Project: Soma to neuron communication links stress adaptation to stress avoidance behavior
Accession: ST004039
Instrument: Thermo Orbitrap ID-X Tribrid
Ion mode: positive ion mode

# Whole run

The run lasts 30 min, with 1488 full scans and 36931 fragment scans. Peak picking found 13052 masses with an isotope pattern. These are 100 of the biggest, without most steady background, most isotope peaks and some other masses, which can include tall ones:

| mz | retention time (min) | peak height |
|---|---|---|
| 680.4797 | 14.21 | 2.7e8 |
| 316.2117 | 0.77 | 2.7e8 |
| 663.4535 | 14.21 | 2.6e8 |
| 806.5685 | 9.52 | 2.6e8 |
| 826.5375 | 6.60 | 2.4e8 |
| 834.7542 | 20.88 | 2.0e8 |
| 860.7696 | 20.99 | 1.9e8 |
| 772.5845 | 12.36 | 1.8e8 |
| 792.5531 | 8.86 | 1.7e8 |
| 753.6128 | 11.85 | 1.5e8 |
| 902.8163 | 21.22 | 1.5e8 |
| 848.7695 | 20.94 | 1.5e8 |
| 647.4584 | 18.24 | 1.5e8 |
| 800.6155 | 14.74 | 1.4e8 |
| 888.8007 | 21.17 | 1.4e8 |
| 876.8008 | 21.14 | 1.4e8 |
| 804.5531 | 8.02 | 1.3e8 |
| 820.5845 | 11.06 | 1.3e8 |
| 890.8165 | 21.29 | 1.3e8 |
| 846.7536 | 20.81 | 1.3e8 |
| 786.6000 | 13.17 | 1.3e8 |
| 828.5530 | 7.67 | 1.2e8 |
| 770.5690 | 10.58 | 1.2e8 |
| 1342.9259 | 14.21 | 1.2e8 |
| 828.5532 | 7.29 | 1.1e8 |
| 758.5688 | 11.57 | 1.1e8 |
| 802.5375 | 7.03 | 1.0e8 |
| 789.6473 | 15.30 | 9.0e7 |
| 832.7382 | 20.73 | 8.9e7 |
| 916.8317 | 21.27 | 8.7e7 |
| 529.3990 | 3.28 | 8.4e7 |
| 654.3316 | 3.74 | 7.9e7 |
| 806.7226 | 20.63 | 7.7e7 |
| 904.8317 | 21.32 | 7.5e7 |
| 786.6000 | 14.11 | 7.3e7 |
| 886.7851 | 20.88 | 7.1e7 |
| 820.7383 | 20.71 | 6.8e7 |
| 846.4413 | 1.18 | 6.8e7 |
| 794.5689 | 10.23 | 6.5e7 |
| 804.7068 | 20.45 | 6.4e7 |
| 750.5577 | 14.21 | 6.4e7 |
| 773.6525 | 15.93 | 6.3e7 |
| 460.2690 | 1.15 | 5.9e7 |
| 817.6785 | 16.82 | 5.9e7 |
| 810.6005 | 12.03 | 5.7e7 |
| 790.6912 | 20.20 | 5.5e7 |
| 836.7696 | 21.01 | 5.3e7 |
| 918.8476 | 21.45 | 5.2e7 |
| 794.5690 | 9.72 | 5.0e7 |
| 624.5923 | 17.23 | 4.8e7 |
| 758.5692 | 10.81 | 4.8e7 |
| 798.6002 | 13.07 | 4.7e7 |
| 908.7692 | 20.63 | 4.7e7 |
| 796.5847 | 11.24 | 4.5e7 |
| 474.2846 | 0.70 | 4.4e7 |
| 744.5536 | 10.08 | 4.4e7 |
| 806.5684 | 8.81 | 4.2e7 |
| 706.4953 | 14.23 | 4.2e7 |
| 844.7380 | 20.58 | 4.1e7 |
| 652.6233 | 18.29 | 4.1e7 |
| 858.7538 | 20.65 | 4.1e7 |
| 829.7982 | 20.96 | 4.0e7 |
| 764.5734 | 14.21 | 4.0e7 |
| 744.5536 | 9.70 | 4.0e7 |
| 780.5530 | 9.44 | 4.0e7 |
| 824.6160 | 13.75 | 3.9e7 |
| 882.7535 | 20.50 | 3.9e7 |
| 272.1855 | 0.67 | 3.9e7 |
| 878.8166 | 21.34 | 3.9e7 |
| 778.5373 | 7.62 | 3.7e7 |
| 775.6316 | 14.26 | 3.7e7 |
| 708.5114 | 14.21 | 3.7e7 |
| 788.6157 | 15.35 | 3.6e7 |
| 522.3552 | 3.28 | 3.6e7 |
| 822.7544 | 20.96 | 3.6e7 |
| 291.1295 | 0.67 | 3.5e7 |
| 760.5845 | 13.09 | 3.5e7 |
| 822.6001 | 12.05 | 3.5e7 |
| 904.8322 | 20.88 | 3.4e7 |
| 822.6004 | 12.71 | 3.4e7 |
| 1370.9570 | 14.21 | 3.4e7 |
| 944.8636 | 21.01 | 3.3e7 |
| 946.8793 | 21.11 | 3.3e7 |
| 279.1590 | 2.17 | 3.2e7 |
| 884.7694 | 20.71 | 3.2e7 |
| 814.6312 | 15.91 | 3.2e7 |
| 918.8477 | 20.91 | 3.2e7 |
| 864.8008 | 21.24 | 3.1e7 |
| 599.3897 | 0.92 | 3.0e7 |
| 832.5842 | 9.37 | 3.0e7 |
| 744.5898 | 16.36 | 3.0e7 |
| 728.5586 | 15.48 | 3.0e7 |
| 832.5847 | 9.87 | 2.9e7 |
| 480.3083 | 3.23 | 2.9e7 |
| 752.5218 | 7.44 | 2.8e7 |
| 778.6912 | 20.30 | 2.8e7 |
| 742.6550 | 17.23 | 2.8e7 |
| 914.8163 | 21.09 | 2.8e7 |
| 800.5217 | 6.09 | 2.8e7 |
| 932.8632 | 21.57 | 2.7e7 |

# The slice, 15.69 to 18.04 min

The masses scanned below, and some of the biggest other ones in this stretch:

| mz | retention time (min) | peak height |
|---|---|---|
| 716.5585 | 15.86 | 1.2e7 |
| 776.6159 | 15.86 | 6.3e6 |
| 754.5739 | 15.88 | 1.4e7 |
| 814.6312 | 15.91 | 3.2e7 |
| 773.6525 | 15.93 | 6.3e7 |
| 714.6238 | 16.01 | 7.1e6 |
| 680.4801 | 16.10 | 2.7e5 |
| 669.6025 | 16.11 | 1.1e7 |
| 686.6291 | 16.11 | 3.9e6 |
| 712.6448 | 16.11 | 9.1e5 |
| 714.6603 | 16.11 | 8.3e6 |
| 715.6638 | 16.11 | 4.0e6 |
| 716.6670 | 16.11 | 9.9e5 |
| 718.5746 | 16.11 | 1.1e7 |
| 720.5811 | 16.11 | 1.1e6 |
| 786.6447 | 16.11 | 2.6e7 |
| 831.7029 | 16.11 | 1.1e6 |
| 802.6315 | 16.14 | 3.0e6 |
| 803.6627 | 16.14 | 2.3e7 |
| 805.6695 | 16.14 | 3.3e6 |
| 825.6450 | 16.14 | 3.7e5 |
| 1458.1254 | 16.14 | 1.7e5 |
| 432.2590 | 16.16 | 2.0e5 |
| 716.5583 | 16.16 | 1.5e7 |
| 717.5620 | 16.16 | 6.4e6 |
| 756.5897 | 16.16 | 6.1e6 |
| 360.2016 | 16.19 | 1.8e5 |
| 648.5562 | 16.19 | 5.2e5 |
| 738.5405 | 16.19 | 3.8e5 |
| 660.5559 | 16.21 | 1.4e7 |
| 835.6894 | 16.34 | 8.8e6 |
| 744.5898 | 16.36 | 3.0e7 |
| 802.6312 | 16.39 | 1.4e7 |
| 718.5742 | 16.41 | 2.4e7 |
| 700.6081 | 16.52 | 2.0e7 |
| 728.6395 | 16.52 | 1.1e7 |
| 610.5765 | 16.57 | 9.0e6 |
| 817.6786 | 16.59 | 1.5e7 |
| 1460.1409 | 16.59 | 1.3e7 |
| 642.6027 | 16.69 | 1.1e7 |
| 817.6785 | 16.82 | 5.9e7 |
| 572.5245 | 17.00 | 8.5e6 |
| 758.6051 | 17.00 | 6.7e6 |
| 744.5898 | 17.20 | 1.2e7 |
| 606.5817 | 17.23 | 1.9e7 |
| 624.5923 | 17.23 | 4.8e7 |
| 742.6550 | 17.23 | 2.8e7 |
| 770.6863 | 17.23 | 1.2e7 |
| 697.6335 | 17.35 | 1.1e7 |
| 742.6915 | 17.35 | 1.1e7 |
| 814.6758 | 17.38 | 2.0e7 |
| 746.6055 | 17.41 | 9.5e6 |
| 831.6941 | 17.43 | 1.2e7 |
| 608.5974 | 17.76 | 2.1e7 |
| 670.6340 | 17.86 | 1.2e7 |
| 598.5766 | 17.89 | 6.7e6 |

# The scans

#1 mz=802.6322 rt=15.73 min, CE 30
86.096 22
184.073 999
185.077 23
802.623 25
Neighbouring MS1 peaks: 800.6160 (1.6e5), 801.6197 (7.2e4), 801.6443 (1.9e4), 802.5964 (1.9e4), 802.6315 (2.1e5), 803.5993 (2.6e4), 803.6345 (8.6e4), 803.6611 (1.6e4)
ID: [M+H]+ of PC 37:1, C45H88NO8P (rule-based lipid annotation).
Annotated peaks:
184.073 C5H15NO4P+
802.623 C45H89NO8P+ (precursor)

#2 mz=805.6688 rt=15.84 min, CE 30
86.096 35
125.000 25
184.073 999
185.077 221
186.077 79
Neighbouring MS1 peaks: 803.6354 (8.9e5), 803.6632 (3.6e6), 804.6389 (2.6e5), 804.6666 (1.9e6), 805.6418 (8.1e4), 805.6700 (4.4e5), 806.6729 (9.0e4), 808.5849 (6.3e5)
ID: Ion formula probably C45H92N2O7P+. The selected precursor is its M+2 isotope peak.

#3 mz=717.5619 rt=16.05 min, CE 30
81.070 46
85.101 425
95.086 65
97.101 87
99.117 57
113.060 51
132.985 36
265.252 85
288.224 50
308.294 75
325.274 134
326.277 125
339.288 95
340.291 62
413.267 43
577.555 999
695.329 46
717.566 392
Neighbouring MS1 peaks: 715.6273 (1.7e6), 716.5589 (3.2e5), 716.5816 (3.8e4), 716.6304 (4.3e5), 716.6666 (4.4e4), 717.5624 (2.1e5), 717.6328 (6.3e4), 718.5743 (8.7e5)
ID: Ion formula C40H79NO7P+; adduct and structure open. Class: Glycerophospholipids. The selected precursor is its M+1 isotope peak.

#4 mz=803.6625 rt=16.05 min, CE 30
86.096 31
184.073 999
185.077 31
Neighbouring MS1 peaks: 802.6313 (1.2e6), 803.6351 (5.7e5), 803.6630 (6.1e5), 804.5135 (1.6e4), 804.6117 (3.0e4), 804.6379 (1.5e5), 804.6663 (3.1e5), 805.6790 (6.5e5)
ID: Ion formula probably C45H92N2O7P+.
Annotated peaks:
184.073 C5H15NO4P+

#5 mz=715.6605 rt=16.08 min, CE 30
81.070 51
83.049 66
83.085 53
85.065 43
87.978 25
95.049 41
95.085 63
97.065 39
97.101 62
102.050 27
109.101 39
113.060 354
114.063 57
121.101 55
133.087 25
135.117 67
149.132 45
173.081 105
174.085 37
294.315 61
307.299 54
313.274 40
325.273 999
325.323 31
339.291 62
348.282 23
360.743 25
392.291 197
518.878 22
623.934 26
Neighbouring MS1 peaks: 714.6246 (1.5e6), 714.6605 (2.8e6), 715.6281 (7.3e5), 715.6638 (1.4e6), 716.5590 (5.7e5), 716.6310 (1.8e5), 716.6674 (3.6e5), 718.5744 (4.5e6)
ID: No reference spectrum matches. Tentative formulas, best first: C47H87O4+, score 0.48. Small ions: 121.101 C9H13+, 113.060 C6H9O2+, 97.101 C7H13+, 95.085 C7H11+, 83.085 C6H11+, 83.049 C5H7O+, 81.070 C6H9+.

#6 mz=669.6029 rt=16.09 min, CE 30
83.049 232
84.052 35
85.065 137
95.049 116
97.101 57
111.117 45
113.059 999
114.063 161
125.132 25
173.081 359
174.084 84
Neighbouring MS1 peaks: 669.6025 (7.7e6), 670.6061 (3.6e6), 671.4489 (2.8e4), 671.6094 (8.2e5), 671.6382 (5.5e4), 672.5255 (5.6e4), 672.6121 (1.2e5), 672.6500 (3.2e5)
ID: Ion C41H81O6+, likely [M+H]+ of C41H80O6; structure open.
Annotated peaks:
83.049 C5H7O+
85.065 C5H9O+
95.049 C6H7O+
97.101 C7H13+
111.117 C8H15+
113.059 C6H9O2+
173.081 C8H13O4+

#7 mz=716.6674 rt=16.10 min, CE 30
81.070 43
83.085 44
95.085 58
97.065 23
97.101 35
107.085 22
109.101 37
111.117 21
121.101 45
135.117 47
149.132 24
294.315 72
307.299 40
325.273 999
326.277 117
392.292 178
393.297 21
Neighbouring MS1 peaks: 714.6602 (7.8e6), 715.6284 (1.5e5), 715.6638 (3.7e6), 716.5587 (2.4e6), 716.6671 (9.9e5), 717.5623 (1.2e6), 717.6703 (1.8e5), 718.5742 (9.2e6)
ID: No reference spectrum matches. Tentative formulas, best first: C43H91NO4P+, score 0.18. Small ions: 95.085 C7H11+. The spectrum may be mixed.

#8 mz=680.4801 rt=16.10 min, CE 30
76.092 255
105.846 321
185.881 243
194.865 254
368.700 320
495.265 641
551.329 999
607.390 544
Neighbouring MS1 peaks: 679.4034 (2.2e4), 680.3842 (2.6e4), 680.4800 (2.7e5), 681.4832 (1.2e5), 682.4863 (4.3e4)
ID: Ion formula probably C42H67NO4P+. This scan alone may not settle the call.

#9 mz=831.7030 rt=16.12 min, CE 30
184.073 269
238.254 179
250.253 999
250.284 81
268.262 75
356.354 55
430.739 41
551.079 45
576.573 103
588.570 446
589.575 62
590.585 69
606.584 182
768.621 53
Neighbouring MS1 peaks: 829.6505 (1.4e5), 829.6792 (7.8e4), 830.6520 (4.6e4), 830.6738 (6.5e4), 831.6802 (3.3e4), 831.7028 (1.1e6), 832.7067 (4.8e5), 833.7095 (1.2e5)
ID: Likely the lipid HexCer 41:1;O3 (C47H91NO9, [M+NH4]+).
Annotated peaks:
250.253 C17H32N+
268.262 C17H34NO+
590.585 C39H76NO2+

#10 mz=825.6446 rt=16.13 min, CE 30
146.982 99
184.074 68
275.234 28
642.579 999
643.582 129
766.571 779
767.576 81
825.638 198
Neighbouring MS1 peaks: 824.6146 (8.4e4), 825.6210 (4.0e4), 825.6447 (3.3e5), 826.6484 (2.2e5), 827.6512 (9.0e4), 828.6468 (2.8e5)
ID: [M+Na]+ of SM 40:1;O3, C45H91N2O7P.
Annotated peaks:
146.982 C2H5NaO4P+
184.074 C5H15NO4P+
766.571 C42H82NNaO7P+ (C3H9N lost)
825.638 C45H91N2NaO7P+ (precursor)

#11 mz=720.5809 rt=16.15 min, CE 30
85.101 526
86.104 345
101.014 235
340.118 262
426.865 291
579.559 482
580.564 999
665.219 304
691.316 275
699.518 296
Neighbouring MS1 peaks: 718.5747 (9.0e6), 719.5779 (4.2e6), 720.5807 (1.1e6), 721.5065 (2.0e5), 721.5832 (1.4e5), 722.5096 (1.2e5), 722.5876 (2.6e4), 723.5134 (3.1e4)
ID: Ion formula probably C40H81NO7P+. The selected precursor is its M+2 isotope peak.

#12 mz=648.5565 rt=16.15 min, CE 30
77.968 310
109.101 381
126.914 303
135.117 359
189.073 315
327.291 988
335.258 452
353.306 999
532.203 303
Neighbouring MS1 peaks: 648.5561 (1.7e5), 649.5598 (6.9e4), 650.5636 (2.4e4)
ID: Ion formula probably C40H74NO5+.

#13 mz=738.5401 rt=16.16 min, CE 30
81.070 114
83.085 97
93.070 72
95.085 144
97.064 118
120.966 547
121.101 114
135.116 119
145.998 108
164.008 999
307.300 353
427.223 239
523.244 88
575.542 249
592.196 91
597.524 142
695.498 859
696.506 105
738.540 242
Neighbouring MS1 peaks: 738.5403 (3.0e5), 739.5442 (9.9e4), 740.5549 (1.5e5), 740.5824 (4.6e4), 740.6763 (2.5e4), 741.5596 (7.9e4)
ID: Ion C40H78NNaO7P+, likely [M+Na]+ of C40H78NO7P; structure open. Class: Glycerophospholipids.
Annotated peaks:
81.070 C6H9+
83.085 C6H11+
93.070 C7H9+
95.085 C7H11+
97.064 C6H9O+
121.101 C9H13+
135.116 C10H15+
145.998 C2H6NNaO3P+
164.008 C2H8NNaO4P+
695.498 C38H73NaO7P+ (C2H5N lost)
738.540 C40H78NNaO7P+ (precursor)

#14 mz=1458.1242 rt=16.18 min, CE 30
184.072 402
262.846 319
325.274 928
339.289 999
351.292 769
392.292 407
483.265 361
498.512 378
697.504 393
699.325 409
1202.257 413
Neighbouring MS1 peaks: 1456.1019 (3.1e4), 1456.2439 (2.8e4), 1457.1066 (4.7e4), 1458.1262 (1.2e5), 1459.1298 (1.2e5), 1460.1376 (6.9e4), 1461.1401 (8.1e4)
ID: Likely the lipid PE O-35:1 (C40H80NO7P, [2M+Na]+). This ion alone may not settle the call.

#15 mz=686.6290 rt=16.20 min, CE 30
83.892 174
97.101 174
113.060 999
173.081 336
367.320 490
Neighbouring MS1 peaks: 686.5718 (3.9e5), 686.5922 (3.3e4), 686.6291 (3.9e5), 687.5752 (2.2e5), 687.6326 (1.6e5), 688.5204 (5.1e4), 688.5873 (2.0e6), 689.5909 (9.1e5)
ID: Appears at about the same time as scan 6, and the two masses fit one molecule, C41H80O6, as [M+H]+ there and [M+NH4]+ here. The ion is then C41H84NO6+.
Annotated peaks:
97.101 C7H13+
113.060 C6H9O2+
173.081 C8H13O4+
367.320 C23H43O3+

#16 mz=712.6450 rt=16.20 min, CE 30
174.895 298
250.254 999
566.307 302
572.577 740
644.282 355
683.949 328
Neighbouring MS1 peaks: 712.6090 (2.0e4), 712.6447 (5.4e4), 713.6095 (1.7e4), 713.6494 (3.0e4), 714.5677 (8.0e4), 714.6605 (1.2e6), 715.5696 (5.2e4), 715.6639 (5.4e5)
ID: Ion formula probably C43H86NO6+. This scan alone may not settle the call.

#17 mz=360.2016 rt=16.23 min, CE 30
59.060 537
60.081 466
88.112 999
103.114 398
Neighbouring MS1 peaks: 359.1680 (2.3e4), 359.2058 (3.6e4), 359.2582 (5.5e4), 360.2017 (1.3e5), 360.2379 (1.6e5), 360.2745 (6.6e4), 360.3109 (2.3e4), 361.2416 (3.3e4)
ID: Ion formula probably C17H30NO7+. This ion alone may not settle the call. The spectrum may be mixed.
Annotated peaks:
60.081 C3H10N+
88.112 C5H14N+

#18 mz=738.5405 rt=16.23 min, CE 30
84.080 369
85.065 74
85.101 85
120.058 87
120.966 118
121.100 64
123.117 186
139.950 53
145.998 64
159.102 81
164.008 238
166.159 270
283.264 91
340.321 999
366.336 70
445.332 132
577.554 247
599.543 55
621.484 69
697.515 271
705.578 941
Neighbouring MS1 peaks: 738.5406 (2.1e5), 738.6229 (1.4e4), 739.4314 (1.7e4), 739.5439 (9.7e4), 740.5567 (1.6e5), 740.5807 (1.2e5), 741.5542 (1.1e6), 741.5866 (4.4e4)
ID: Ion C40H78NNaO7P+, likely [M+Na]+ of C40H78NO7P; structure open. This scan alone may not settle the call.
Annotated peaks:
84.080 C5H10N+
85.065 C5H9O+
85.101 C6H13+
121.100 C9H13+
123.117 C9H15+
139.950 C2NNaO3P+
145.998 C2H6NNaO3P+
164.008 C2H8NNaO4P+
166.159 C11H20N+
340.321 C21H42NO2+
366.336 C23H44NO2+
577.554 C38H73O3+

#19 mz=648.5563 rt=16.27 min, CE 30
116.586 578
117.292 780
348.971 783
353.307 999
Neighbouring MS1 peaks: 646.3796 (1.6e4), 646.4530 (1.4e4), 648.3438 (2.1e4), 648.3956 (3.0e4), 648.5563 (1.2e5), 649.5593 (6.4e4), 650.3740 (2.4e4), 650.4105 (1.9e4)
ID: Ion formula C40H74NO5+; adduct and structure open. This scan alone may not settle the call. Some main peaks are unassigned, so the spectrum may be mixed.

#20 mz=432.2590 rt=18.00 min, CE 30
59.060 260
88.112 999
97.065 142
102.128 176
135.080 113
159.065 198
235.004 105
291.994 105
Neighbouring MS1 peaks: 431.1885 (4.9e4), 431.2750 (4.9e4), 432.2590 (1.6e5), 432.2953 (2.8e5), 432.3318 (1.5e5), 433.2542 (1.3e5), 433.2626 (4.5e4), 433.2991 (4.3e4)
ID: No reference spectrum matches. Formula: undetermined. Small ions: 159.065 C7H11O4+, 135.080 C9H11O+, 102.128 C6H16N+, 97.065 C6H9O+, 88.112 C5H14N+, 59.060 C2H7N2+. The spectrum may be mixed.

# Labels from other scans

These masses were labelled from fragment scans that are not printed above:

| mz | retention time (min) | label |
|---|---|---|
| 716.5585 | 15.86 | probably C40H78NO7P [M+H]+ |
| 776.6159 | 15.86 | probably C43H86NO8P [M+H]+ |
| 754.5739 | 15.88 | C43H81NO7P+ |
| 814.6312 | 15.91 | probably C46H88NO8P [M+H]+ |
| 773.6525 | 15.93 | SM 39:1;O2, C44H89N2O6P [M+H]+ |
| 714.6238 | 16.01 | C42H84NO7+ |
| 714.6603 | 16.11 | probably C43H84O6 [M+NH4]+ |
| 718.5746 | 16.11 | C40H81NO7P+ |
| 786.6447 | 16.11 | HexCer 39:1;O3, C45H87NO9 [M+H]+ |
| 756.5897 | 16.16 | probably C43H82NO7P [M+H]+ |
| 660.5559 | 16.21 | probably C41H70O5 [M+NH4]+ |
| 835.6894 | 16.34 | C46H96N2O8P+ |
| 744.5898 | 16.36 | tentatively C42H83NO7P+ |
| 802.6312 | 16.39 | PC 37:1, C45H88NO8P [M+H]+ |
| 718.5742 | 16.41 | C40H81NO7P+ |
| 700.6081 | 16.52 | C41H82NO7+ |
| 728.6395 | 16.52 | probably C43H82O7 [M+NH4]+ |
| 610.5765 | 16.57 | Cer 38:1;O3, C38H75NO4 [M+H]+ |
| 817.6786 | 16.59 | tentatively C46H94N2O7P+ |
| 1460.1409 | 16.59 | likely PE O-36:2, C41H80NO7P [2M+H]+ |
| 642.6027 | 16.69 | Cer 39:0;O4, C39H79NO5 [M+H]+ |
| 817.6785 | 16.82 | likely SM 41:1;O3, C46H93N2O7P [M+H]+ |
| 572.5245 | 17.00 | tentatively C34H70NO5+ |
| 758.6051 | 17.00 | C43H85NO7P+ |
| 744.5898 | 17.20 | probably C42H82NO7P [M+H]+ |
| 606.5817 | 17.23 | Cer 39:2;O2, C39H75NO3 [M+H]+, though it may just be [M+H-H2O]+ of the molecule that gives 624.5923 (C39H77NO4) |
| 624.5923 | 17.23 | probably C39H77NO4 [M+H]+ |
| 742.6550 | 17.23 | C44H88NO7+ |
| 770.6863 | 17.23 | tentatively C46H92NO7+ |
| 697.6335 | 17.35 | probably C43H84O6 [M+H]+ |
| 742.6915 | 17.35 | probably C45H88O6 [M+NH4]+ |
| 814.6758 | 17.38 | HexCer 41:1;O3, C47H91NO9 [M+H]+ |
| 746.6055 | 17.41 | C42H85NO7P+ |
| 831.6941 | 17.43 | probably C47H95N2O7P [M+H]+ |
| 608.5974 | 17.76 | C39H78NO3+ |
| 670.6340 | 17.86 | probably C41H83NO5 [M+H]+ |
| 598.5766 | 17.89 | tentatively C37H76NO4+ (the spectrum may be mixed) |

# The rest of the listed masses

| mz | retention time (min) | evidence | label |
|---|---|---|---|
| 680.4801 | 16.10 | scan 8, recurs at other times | tentatively C42H67NO4P+ (perhaps background, or a peak's tail) |
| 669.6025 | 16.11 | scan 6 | probably C41H80O6 [M+H]+ |
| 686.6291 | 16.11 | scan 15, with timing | probably [M+NH4]+ of the molecule that gives 669.6025 (C41H80O6) |
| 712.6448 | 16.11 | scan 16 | tentatively C43H86NO6+ |
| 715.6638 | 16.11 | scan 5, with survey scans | probably an isotope peak of 714.6603 |
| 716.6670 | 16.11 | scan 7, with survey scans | probably an isotope peak of 714.6603 |
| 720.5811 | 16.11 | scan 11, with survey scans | probably an isotope peak of 718.5746 |
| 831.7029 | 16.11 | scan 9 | likely HexCer 41:1;O3, C47H91NO9 [M+NH4]+ |
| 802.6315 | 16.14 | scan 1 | PC 37:1, C45H88NO8P [M+H]+ |
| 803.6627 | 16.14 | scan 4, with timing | probably [M+H]+ of the molecule that gives 825.6450 (SM 40:1;O3) |
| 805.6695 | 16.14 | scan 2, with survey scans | probably an isotope peak of 803.6627 |
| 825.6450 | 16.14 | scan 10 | SM 40:1;O3, C45H91N2O7P [M+Na]+ |
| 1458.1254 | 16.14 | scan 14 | likely PE O-35:1, C40H80NO7P [2M+Na]+ |
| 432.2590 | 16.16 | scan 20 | unknown |
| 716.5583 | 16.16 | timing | probably [M+H]+ of the molecule that gives 738.5405 (C40H78NO7P) |
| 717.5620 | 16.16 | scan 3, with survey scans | probably an isotope peak of 716.5583 |
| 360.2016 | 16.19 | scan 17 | tentatively C17H30NO7+ (the spectrum may be mixed) |
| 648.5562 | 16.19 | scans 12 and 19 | tentatively C40H74NO5+ |
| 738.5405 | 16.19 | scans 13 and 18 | probably C40H78NO7P [M+Na]+ |

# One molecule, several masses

- At 16.11 min, 2 masses probably come from one molecule, C41H80O6: 669.6025 [M+H]+ and 686.6291 [M+NH4]+.
- At 16.14 min, 2 masses probably come from one molecule, SM 40:1;O3 (C45H91N2O7P): 825.6450 [M+Na]+ and 803.6627 [M+H]+.
- At 16.19 min, 2 masses probably come from one molecule, C40H78NO7P: 738.5405 [M+Na]+ and 716.5583 [M+H]+.